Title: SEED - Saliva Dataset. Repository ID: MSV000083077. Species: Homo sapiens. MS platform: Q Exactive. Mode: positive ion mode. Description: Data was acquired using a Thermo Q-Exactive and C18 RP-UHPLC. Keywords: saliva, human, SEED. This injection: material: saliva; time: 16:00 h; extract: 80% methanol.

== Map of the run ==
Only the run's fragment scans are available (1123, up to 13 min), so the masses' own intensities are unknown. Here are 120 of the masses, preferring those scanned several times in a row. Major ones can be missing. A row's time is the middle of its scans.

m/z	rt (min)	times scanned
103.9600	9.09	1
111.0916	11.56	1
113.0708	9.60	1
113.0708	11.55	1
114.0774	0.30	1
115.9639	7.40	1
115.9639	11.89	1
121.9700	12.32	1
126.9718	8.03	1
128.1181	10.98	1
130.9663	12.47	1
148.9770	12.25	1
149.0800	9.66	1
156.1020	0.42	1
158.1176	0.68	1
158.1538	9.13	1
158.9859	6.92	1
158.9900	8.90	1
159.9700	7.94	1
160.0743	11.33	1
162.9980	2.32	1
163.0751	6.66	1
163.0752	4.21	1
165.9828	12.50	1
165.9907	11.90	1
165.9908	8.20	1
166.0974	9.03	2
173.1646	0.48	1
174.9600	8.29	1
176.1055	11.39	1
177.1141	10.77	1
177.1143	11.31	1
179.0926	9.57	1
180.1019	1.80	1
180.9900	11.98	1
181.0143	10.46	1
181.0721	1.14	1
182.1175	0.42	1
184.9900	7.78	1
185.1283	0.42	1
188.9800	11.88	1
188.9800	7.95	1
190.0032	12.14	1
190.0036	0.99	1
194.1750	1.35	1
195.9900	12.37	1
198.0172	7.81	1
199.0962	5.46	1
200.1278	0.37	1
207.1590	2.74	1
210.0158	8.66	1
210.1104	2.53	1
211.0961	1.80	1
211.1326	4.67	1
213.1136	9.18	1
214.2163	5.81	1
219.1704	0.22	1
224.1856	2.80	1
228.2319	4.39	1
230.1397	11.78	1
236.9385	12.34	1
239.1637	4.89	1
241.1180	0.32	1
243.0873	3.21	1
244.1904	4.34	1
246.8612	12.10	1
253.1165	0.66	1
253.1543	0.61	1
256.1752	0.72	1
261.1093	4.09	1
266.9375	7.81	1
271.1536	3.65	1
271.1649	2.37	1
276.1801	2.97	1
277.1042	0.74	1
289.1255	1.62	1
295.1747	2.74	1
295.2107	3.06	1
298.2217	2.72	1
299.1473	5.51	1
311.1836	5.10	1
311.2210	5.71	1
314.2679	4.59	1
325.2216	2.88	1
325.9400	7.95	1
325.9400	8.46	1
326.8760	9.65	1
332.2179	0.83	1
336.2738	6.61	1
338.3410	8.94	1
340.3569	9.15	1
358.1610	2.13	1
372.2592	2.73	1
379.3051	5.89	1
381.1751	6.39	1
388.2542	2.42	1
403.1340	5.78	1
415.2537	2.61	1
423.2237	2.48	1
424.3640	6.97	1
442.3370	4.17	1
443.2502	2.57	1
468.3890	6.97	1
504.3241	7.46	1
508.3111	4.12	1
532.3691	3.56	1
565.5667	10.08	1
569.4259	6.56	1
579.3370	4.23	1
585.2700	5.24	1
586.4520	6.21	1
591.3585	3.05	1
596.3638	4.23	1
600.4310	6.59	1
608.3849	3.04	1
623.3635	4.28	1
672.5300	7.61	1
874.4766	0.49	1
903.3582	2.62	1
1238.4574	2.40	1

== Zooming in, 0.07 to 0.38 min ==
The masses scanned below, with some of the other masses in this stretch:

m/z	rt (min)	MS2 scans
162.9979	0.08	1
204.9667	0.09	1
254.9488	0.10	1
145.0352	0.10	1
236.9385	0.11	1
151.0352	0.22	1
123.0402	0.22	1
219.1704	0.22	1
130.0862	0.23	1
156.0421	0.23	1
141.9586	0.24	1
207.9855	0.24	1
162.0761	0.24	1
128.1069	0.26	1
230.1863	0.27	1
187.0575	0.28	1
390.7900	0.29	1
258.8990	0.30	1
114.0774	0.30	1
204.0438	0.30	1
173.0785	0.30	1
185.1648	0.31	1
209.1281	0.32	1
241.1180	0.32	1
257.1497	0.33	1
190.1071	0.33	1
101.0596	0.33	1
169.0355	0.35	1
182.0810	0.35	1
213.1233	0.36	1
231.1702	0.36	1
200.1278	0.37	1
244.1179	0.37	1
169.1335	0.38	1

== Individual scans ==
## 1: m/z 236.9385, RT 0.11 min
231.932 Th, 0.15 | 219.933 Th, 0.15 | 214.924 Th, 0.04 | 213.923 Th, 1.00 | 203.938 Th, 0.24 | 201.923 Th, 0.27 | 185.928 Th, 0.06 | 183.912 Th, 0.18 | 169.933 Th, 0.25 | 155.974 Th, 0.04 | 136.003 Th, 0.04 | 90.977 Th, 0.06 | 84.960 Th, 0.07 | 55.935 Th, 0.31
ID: Likely inorganic or metal-containing ion.

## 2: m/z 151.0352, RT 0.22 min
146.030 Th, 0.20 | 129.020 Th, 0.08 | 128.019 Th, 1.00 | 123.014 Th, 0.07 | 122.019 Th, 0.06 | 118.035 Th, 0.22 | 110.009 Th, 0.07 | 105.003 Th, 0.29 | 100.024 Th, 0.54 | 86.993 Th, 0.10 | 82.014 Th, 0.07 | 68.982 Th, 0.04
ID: Likely magnesium adduct ion: MgC5H7N2O2+.

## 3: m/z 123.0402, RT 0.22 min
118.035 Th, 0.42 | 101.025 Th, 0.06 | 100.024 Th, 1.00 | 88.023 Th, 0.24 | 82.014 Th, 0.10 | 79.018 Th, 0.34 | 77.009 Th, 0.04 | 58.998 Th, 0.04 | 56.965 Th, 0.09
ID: Likely magnesium adduct ion: MgC4H7N2O+. This scan alone may not settle the call.

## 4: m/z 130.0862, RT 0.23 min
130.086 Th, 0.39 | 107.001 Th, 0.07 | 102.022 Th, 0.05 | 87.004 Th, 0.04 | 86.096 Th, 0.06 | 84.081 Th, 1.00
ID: Likely formula C6H11NO2 ([M+H]+, ion C6H12NO2+). This scan alone may not settle the call.
Possible structures for C6H11NO2 [M+H]+ (probability): Pipecolic acid, O=C(O)C1CCCCN1, p=30%; N-Methyl-L-proline, CN1CCCC1C(=O)O, p=3%; 4-Methyl-2-pyroolidine carboxylic acid, CC1CNC(C(=O)O)C1, p=3%; something else, p=64%
Peaks: 130.086: C6H12NO2+ precursor; 86.096: C5H12N+ (loss of CO2); 84.081: C5H10N+ (loss of CH2O2)

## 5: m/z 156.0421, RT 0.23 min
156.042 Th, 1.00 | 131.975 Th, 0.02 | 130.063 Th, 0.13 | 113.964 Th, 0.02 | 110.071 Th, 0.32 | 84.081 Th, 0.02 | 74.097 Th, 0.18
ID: Likely inorganic or metal-containing ion. This scan alone may not settle the call.

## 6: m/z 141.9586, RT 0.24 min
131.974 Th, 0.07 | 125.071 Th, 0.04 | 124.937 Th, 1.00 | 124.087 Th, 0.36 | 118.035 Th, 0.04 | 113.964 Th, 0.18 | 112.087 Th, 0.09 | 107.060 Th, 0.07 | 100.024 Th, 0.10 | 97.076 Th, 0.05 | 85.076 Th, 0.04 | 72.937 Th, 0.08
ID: Likely inorganic or metal-containing ion. This scan alone may not settle the call.

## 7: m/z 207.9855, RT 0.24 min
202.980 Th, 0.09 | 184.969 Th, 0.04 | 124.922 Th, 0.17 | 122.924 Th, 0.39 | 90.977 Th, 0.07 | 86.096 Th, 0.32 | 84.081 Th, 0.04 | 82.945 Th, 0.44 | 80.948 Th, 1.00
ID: Likely inorganic or metal-containing ion.

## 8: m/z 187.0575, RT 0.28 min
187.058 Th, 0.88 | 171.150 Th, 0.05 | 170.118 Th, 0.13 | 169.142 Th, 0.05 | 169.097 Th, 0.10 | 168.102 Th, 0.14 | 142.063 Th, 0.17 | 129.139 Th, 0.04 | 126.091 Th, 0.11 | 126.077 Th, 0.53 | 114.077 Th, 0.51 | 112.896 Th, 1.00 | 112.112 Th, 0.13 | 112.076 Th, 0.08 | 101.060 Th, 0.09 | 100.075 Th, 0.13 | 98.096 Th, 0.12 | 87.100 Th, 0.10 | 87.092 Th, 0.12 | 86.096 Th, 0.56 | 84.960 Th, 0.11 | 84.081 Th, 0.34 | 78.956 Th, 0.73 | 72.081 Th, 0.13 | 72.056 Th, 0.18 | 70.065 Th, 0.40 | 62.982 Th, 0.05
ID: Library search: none. No formula scored well. Small ions: 101.060 C5H9O2+, 72.056 C2H6N3+.

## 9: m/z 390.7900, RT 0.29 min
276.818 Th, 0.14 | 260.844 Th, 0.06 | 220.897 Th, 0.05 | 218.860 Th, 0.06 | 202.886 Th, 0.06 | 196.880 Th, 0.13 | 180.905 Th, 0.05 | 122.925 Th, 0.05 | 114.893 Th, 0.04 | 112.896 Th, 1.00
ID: Likely inorganic or metal-containing ion.

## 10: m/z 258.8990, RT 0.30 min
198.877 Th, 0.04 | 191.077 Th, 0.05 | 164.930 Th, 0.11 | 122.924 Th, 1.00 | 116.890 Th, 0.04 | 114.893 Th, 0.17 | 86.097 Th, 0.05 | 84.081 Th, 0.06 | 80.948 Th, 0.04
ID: Likely inorganic or metal-containing ion.

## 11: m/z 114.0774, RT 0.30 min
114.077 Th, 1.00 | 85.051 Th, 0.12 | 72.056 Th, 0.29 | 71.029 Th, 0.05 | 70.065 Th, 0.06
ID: Best ion formula, uncertain: C3H8N5+.

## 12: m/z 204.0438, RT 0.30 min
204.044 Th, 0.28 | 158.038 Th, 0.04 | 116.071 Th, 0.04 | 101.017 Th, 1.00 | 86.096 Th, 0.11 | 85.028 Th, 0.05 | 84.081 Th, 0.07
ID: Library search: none. Ranked ion formulas (unconfirmed): C6H10N3O3S+, score 0.90. If right, neutral C6H9N3O3S, [M+H]+. Assuming C6H10N3O3S+: fragment formulas: 158.038 C5H8N3OS+, 116.071 C5H10NO2+, 101.017 C3H5N2S+, 85.028 C4H5O2+, 84.081 C5H10N+.

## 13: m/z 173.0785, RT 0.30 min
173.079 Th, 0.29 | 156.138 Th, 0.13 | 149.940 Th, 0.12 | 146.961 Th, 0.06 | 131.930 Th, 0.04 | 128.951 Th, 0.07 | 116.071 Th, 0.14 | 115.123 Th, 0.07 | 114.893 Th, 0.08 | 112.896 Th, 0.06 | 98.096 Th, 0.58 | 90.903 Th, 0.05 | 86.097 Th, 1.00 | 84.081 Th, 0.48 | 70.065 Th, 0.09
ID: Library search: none. No formula scored well. Small ions: 116.071 C5H10NO2+, 70.065 C4H8N+.

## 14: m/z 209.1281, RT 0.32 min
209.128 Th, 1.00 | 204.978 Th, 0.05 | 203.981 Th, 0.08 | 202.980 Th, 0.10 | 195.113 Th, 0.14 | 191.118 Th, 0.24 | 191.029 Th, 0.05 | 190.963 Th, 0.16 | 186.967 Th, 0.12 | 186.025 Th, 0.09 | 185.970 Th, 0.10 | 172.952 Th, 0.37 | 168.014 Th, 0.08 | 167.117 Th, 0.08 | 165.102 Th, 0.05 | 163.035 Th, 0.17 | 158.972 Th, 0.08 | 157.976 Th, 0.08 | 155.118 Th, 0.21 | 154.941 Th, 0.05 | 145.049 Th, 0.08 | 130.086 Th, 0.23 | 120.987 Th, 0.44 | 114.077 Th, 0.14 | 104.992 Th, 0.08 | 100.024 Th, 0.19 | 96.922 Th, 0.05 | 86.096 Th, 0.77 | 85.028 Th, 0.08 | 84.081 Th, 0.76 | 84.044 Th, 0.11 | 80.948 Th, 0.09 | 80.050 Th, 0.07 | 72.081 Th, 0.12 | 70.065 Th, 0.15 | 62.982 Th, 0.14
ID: Best ion formula, uncertain: C11H17N2O2+.
Peaks: 209.128: C11H17N2O2+ precursor; 195.113: C10H15N2O2+ (loss of CH2); 191.118: C11H15N2O+ (loss of H2O); 167.117: C9H15N2O+ (loss of C2H2O); 165.102: C9H13N2O+ (loss of C2H4O); 155.118: C8H15N2O+ (loss of C3H2O); 130.086: C6H12NO2+ (loss of C5H5N); 86.096: C5H12N+ (loss of C6H5NO2); 85.028: C4H5O2+ (loss of C7H12N2); 84.081: C5H10N+ (loss of C6H7NO2); 84.044: C4H6NO+ (loss of C7H11NO); 80.050: C5H6N+ (loss of C6H11NO2); 72.081: C4H10N+ (loss of C7H7NO2); 70.065: C4H8N+ (loss of C7H9NO2)

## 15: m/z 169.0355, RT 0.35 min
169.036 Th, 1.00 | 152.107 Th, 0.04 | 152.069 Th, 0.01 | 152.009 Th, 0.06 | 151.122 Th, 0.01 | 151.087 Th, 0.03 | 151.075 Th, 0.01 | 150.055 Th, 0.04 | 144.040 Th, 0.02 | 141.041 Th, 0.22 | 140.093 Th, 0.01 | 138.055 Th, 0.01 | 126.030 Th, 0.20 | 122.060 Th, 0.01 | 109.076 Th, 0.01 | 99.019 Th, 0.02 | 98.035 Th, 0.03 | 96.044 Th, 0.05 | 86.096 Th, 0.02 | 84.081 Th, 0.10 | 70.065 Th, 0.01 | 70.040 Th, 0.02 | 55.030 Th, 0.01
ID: [M+H]+ of C5H4N4O3; best candidate, uncertain: Uric acid, O=c1[nH]c(=O)c2[nH]c(O)nc2[nH]1. This scan alone may not settle the call.
Possible structures for C5H4N4O3 [M+H]+ (probability): Uric acid, O=c1[nH]c(=O)c2[nH]c(O)nc2[nH]1, p=52%; something else, p=48%
Peaks: 169.036: C5H5N4O3+ precursor; 141.041: C4H5N4O2+ (loss of CO); 126.030: C4H4N3O2+ (loss of HNCO); 99.019: C3H3N2O2+ (loss of C2H2N2O); 98.035: C3H4N3O+ (loss of C2HNO2); 55.030: C2H3N2+ (loss of C3H2N2O3)

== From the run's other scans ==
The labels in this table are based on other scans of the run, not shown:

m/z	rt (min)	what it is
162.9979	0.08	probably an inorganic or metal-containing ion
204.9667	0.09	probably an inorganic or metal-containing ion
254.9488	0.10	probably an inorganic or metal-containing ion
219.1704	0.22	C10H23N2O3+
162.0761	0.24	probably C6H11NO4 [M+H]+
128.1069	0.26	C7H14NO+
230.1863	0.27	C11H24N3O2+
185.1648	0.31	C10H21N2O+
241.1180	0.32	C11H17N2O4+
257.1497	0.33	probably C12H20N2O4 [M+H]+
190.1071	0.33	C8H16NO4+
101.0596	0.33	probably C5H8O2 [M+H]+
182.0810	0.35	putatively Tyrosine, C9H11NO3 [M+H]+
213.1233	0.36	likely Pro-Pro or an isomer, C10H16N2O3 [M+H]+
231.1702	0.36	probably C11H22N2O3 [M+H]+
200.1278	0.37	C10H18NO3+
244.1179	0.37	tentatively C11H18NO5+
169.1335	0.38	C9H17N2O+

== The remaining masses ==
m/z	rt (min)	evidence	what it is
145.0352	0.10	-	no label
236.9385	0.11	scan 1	probably an inorganic or metal-containing ion
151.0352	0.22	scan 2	probably a magnesium adduct ion
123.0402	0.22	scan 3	probably a magnesium adduct ion
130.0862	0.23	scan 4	probably C6H11NO2 [M+H]+
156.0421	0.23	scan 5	probably an inorganic or metal-containing ion
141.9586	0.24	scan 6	probably an inorganic or metal-containing ion
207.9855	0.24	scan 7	probably an inorganic or metal-containing ion
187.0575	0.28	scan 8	no label
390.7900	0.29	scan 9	probably an inorganic or metal-containing ion
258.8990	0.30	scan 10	probably an inorganic or metal-containing ion
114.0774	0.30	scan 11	tentatively C3H8N5+
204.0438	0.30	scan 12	no label
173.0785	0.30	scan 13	no label
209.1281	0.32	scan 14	tentatively C11H17N2O2+
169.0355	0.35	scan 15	tentatively Uric acid, C5H4N4O3 [M+H]+